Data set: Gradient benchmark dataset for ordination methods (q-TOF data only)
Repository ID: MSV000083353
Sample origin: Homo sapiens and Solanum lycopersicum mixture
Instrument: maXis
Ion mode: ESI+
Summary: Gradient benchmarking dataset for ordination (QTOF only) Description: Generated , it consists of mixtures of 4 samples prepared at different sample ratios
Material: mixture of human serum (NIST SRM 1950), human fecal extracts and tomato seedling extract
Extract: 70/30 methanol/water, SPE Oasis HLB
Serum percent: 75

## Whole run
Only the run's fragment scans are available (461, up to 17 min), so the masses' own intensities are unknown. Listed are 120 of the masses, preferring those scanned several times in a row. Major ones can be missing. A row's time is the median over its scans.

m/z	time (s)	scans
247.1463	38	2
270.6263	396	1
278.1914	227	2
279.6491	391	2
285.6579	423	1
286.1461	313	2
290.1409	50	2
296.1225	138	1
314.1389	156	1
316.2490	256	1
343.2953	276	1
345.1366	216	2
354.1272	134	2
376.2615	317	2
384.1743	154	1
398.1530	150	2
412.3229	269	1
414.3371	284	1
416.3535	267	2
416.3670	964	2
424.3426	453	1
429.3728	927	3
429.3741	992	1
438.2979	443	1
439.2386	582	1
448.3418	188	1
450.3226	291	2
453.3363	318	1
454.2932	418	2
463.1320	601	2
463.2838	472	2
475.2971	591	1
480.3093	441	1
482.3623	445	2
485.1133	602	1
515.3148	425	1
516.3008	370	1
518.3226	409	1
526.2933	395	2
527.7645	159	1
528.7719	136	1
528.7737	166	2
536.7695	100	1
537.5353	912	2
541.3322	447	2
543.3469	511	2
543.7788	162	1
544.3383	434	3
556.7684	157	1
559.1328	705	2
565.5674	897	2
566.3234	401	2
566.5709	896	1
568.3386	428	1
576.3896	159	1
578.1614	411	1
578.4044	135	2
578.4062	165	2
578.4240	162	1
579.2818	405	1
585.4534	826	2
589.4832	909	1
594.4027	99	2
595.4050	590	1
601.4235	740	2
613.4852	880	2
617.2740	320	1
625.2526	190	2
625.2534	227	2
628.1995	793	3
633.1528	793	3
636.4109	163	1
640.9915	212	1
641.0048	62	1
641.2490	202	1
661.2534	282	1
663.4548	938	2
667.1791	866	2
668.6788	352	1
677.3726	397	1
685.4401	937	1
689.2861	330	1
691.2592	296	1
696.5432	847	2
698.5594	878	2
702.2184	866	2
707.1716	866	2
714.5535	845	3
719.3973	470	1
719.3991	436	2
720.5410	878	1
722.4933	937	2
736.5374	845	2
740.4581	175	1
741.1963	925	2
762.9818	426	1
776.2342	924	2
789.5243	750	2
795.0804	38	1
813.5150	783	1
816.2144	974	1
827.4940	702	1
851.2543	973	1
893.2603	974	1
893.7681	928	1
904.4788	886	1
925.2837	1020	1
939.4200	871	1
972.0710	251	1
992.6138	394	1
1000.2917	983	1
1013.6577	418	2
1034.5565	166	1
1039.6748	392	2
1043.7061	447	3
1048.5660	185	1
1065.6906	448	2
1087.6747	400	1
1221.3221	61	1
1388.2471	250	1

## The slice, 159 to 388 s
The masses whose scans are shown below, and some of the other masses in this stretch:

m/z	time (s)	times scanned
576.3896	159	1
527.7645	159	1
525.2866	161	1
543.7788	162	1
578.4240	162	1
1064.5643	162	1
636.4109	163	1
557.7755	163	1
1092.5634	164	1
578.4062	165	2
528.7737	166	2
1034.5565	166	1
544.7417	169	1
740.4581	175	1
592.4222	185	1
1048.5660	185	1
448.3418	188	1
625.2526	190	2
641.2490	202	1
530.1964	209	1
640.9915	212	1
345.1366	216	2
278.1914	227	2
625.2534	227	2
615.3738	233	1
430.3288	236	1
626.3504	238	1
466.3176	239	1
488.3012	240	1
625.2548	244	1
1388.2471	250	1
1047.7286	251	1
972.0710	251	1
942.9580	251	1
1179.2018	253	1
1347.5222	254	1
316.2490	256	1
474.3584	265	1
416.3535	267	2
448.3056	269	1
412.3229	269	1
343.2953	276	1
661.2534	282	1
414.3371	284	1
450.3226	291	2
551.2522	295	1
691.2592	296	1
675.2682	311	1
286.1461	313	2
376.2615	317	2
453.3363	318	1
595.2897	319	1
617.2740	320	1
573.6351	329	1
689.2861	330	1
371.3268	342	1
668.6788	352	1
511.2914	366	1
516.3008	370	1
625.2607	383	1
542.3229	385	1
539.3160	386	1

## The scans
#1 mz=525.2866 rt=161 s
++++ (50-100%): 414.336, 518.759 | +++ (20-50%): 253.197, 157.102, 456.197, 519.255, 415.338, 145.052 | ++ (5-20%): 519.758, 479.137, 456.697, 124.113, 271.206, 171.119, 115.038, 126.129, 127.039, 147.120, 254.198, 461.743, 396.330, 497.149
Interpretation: By mass alone: 157.102 C12H13+, 126.129 C8H16N+, 124.113 C8H14N+. Formula: undetermined. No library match.

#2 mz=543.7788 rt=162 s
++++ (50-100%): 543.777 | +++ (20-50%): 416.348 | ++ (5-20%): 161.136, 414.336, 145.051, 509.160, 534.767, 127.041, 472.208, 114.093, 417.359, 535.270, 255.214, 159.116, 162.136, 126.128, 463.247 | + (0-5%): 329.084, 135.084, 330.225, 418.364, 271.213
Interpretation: By mass alone: 126.128 C8H16N+, 114.093 C6H12NO+. Formula: undetermined. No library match.

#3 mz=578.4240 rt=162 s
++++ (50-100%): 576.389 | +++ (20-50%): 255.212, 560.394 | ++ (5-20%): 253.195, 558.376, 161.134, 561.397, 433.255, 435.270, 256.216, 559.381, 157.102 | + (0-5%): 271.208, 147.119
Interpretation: By mass alone: 161.134 C12H17+, 157.102 C12H13+. Formula: undetermined. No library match.

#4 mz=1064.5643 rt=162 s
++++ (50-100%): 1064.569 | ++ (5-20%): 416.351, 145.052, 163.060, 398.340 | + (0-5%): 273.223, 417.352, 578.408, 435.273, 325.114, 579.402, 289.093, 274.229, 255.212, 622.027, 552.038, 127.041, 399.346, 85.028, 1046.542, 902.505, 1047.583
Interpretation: Best ion formula, uncertain: C51H84NO22+. What was isolated is the M+2 isotope of that ion. Confidence 0.69.

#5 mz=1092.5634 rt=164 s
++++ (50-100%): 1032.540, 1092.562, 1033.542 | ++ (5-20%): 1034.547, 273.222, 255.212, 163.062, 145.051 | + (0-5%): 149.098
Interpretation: Best ion formula, uncertain: C52H86NO23+. Confidence 0.53.
Peak assignments:
m/z 145.051 C6H9O4+
m/z 149.098 C10H13O+
m/z 163.062 C6H11O5+
m/z 255.212 C19H27+
m/z 273.222 C19H29O+
m/z 1032.540 C50H82NO21+ (C2H4O2 lost)
m/z 1092.562 C52H86NO23+ precursor
Ranked candidates for C52H85NO23 [M+H]+:
CC(=O)OC1CC(C)CNC12OC1CC3C4CCC5CC(OC6OC(CO)C(OC7OC(CO)C(O)C(OC8OCC(O)C(O)C8O)C7OC7OC(CO)C(O)C(O)C7O)C(O)C6O)CCC5(C)C4CCC3(C)C1C2C, p=40%
none of these, p=60%

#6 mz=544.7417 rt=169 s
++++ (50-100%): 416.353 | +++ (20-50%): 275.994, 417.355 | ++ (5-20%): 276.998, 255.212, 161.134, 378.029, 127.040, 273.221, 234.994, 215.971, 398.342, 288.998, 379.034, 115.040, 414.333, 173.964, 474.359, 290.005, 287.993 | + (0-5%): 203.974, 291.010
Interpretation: By mass alone: 161.134 C12H17+, 115.040 C5H7O3+. Formula: undetermined. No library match.

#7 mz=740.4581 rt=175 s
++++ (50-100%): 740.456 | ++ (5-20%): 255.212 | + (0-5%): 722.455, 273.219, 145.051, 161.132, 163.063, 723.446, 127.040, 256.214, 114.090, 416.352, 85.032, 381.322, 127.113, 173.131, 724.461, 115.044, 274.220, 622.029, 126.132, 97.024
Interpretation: C39H66NO12+; most likely C39H65NO12 as [M+H]+. No structure assigned. Confidence 0.90. Class: Steroids and steroid derivatives.
Peak assignments:
m/z 127.040 C6H7O3+
m/z 127.113 C8H15O+
m/z 145.051 C6H9O4+
m/z 161.132 C12H17+
m/z 255.212 C19H27+
m/z 722.455 C39H64NO11+ (H2O lost)
m/z 740.456 C39H66NO12+ precursor

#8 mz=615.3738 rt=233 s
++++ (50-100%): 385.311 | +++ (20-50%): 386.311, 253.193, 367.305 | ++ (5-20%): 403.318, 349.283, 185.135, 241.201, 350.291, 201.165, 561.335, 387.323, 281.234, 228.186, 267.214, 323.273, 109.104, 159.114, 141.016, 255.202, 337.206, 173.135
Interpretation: Ion formula C32H55O11+; adduct and structure open. This scan alone may not settle the call.

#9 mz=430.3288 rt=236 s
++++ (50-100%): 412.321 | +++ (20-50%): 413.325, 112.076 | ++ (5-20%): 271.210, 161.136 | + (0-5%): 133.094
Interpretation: C27H44NO3+; most likely C27H43NO3 as [M+H]+. No structure assigned. This scan alone may not settle the call. Confidence 0.77.
Peak assignments:
m/z 112.076 C6H10NO+
m/z 412.321 C27H42NO2+ (H2O lost)

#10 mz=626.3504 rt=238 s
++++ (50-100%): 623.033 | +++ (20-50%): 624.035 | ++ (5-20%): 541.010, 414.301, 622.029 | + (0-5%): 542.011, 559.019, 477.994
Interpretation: Best ion formula, uncertain: C32H52NO11+. This scan alone may not settle the call. Much of the strong signal is not assigned to this ion.

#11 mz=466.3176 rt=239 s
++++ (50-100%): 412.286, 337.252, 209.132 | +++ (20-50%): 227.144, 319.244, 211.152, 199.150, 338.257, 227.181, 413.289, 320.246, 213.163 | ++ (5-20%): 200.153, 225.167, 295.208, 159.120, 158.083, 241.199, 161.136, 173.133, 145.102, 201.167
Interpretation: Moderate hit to glycocholic acid, OC1CC2C(C(O)CC3CC(O)CCC32C)C2CCC(C(C)CCC(=O)NCC(=O)O)C12C; C26H43NO6 as [M+H]+. The formula is firmer than the structure.
Peak assignments:
m/z 145.102 C11H13+
m/z 158.083 C7H12NO3+
m/z 173.133 C13H17+
m/z 199.150 C15H19+
m/z 209.132 C16H17+
m/z 227.144 C16H19O+
m/z 227.181 C17H23+
m/z 319.244 C24H31+
m/z 320.246 C16H34NO5+
m/z 337.252 C24H33O+
m/z 412.286 C26H38NO3+ (3 H2O lost)

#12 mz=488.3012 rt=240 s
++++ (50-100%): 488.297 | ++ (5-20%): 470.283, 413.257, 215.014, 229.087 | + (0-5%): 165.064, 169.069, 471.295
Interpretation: Elutes with scan 11, and together they fit one molecule, C26H43NO6, as [M+H]+ there and [M+Na]+ here. That would make the ion C26H43NNaO6+.

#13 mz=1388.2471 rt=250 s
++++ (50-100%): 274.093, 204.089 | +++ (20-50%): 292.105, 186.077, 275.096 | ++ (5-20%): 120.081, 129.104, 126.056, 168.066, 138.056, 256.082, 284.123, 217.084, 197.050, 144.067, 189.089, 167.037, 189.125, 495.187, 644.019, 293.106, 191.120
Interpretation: By mass alone: 144.067 C6H10NO3+, 129.104 C6H13N2O+. Formula: undetermined. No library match.

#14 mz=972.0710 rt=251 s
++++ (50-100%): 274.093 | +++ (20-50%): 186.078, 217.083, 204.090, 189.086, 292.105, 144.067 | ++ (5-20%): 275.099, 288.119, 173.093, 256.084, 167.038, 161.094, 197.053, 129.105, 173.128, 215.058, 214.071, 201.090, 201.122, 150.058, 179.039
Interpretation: By mass alone: 144.067 C6H10NO3+. Formula: undetermined. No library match.

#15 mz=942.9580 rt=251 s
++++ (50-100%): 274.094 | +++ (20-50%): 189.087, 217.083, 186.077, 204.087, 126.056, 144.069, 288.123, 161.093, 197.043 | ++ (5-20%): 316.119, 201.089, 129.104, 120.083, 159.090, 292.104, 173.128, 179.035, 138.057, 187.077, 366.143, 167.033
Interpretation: By mass alone: 138.057 C7H8NO2+, 129.104 C6H13N2O+, 120.083 C8H10N+. Formula: undetermined. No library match.

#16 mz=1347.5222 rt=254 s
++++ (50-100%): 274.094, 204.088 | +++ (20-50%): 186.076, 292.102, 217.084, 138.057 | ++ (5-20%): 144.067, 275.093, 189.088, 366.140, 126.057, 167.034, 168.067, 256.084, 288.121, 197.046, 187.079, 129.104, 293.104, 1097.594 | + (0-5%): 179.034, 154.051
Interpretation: By mass alone: 144.067 C6H10NO3+, 138.057 C7H8NO2+, 129.104 C6H13N2O+, 126.057 C6H8NO2+. Formula: undetermined. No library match.

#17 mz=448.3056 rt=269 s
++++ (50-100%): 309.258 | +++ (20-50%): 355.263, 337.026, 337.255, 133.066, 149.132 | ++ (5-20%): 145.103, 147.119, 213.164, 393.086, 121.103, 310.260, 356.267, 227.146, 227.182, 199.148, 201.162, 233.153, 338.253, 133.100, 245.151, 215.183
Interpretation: C26H42NO5+; most likely C26H41NO5 as [M+H]+. No structure assigned. Confidence 0.89. Class: Steroids and steroid derivatives.
Peak assignments:
m/z 121.103 C9H13+
m/z 133.066 C9H9O+
m/z 145.103 C11H13+
m/z 147.119 C11H15+
m/z 213.164 C16H21+
m/z 227.146 C16H19O+
m/z 227.182 C17H23+
m/z 233.153 C15H21O2+
m/z 309.258 C23H33+
m/z 337.255 C24H33O+
m/z 338.253 C23H32NO+
m/z 355.263 C24H35O2+ (C2H7NO3 lost)
Ranked candidates for C26H41NO5 [M+H]+:
CC(CCC(=O)NCC(=O)O)C1CCC2C3CCC4CC(O)CCC4(C)C3CC(=O)C12C (in silico), p=12%
none of these, p=88%

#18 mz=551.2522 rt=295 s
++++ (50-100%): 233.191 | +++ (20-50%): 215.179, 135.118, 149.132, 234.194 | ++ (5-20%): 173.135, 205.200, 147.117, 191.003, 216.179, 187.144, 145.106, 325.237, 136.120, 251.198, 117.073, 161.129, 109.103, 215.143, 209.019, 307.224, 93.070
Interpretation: A weak lead: SQMG 16:3, C25H42O11S, [M+H]+. Confidence 0.83.
Peak assignments:
m/z 93.070 C7H9+
m/z 109.103 C8H13+
m/z 117.073 C6H13S+
m/z 135.118 C10H15+
m/z 145.106 C8H17S+
m/z 147.117 C11H15+
m/z 149.132 C11H17+
m/z 173.135 C13H17+
m/z 191.003 C6H7O5S+
m/z 215.143 C15H19O+
m/z 215.179 C16H23+
m/z 233.191 C16H25O+
m/z 325.237 C19H33O4+

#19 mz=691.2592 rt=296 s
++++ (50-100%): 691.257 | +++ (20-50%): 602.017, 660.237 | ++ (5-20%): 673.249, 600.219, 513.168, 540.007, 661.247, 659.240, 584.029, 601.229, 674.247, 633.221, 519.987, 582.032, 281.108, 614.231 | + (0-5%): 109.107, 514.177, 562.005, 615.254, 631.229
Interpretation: Best ion formula, uncertain: C32H44NaO15+.

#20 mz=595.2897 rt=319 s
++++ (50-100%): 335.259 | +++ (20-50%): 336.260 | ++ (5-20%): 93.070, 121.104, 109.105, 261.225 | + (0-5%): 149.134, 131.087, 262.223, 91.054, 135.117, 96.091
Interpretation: Probably LPI 18:3, C27H47O12P, as [M+H]+. Confidence 0.75.
Peak assignments:
m/z 91.054 C7H7+
m/z 93.070 C7H9+
m/z 131.087 C10H11+
m/z 135.117 C10H15+
m/z 149.134 C11H17+
m/z 335.259 C21H35O3+

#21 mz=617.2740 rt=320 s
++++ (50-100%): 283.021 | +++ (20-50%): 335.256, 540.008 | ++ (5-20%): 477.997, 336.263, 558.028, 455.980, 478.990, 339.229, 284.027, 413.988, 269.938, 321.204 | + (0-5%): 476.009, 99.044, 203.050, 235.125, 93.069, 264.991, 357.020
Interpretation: Appears at about the same time as scan 20, and the two masses fit one molecule, C27H47O12P, as [M+H]+ there and [M+Na]+ here. That would make the ion C27H47NaO12P+.
Peak assignments:
m/z 93.069 C7H9+
m/z 99.044 C5H7O2+
m/z 321.204 C17H30NaO4+
m/z 335.256 C19H36NaO3+
m/z 357.020 C8H15NaO12P+

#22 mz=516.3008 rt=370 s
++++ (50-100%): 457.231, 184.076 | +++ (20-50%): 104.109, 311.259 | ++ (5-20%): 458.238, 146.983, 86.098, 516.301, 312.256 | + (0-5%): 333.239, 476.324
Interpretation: Neutral losses: C3H9N to 457.231. By mass alone: 86.098 C5H12N+. Formula: undetermined. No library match.

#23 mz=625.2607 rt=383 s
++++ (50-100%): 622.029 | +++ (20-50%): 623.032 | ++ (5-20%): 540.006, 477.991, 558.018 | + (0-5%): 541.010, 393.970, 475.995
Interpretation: Best ion formula, uncertain: C36H37N2O8+. Much of the strong signal is not assigned to this ion.

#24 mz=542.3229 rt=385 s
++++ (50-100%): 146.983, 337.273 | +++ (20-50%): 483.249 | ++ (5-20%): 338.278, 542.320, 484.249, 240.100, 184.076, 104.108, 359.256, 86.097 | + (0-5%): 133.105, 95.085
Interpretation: C26H50NNaO7P+; most likely C26H50NO7P as [M+Na]+. No structure assigned. Confidence 0.99. Class: Glycerophospholipids.
Peak assignments:
m/z 86.097 C5H12N+
m/z 95.085 C7H11+
m/z 104.108 C5H14NO+
m/z 146.983 C2H5NaO4P+
m/z 359.256 C21H36NaO3+
m/z 483.249 C23H41NaO7P+ (C3H9N lost)
m/z 542.320 C26H50NNaO7P+ precursor

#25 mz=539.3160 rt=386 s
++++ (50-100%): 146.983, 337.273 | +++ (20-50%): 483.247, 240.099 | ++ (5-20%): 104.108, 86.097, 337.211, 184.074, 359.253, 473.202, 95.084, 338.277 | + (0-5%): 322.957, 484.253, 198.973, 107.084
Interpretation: By mass alone: 104.108 C5H14NO+, 86.097 C5H12N+. Often a marker: 104.108 (choline); isomers are possible. Formula: undetermined. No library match.

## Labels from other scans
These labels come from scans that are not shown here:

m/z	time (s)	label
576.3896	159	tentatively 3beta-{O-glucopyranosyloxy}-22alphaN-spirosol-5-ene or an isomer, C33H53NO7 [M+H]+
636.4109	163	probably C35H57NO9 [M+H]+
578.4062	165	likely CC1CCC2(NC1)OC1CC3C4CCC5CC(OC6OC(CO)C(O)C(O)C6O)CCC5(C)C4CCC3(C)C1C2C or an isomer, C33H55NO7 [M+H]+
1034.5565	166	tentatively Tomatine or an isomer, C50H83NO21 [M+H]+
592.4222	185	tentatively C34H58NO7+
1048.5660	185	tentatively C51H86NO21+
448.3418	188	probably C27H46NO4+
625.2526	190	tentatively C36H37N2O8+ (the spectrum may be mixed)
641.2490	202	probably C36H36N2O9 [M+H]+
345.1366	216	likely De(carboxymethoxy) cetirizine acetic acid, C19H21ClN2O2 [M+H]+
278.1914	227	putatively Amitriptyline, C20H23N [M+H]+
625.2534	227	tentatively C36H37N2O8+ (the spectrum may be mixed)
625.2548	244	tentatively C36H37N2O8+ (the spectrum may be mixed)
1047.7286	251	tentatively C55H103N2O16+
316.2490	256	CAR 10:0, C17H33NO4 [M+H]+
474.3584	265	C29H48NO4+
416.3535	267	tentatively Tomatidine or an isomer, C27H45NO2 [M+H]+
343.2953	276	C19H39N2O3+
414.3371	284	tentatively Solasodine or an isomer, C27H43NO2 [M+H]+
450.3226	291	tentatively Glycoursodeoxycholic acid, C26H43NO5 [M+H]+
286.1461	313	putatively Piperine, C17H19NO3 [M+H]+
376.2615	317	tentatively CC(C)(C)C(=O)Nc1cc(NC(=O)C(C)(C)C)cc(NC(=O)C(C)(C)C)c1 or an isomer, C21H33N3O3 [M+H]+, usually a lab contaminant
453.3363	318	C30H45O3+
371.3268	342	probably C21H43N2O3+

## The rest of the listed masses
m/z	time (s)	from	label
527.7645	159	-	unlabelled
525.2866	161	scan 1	unlabelled
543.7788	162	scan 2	unlabelled
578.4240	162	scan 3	unlabelled
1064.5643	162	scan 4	perhaps an isotope peak of C51H84NO22+
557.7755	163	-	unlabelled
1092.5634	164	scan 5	tentatively C52H86NO23+
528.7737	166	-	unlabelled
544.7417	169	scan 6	unlabelled
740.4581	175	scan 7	probably C39H65NO12 [M+H]+
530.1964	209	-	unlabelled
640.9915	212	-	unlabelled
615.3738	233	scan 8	probably C32H55O11+
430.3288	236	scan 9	probably C27H43NO3 [M+H]+
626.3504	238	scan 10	tentatively C32H52NO11+ (the spectrum may be mixed)
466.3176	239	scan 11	tentatively glycocholic acid or an isomer, C26H43NO6 [M+H]+
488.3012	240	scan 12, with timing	probably [M+Na]+ of the molecule that gives 466.3176 (tentatively glycocholic acid or an isomer)
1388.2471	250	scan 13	unlabelled
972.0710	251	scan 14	unlabelled
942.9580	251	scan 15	unlabelled
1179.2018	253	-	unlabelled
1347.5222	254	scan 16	unlabelled
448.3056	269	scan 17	probably C26H41NO5 [M+H]+
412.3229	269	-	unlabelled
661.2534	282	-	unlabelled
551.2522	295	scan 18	tentatively SQMG 16:3, C25H42O11S [M+H]+
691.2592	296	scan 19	tentatively C32H44NaO15+
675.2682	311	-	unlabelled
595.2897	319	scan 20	likely LPI 18:3, C27H47O12P [M+H]+
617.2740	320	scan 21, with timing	probably [M+Na]+ of the molecule that gives 595.2897 (likely LPI 18:3)
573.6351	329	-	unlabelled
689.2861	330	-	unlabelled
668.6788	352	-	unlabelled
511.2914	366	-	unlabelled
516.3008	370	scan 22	unlabelled
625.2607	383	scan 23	tentatively C36H37N2O8+ (the spectrum may be mixed)
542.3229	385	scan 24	probably C26H50NO7P [M+Na]+
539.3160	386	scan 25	unlabelled

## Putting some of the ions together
- At 239 s, 2 masses probably come from one molecule, tentatively glycocholic acid or an isomer (C26H43NO6): 466.3176 [M+H]+ and 488.3012 [M+Na]+.
- At 319 s, 2 masses probably come from one molecule, likely LPI 18:3 (C27H47O12P): 595.2897 [M+H]+ and 617.2740 [M+Na]+.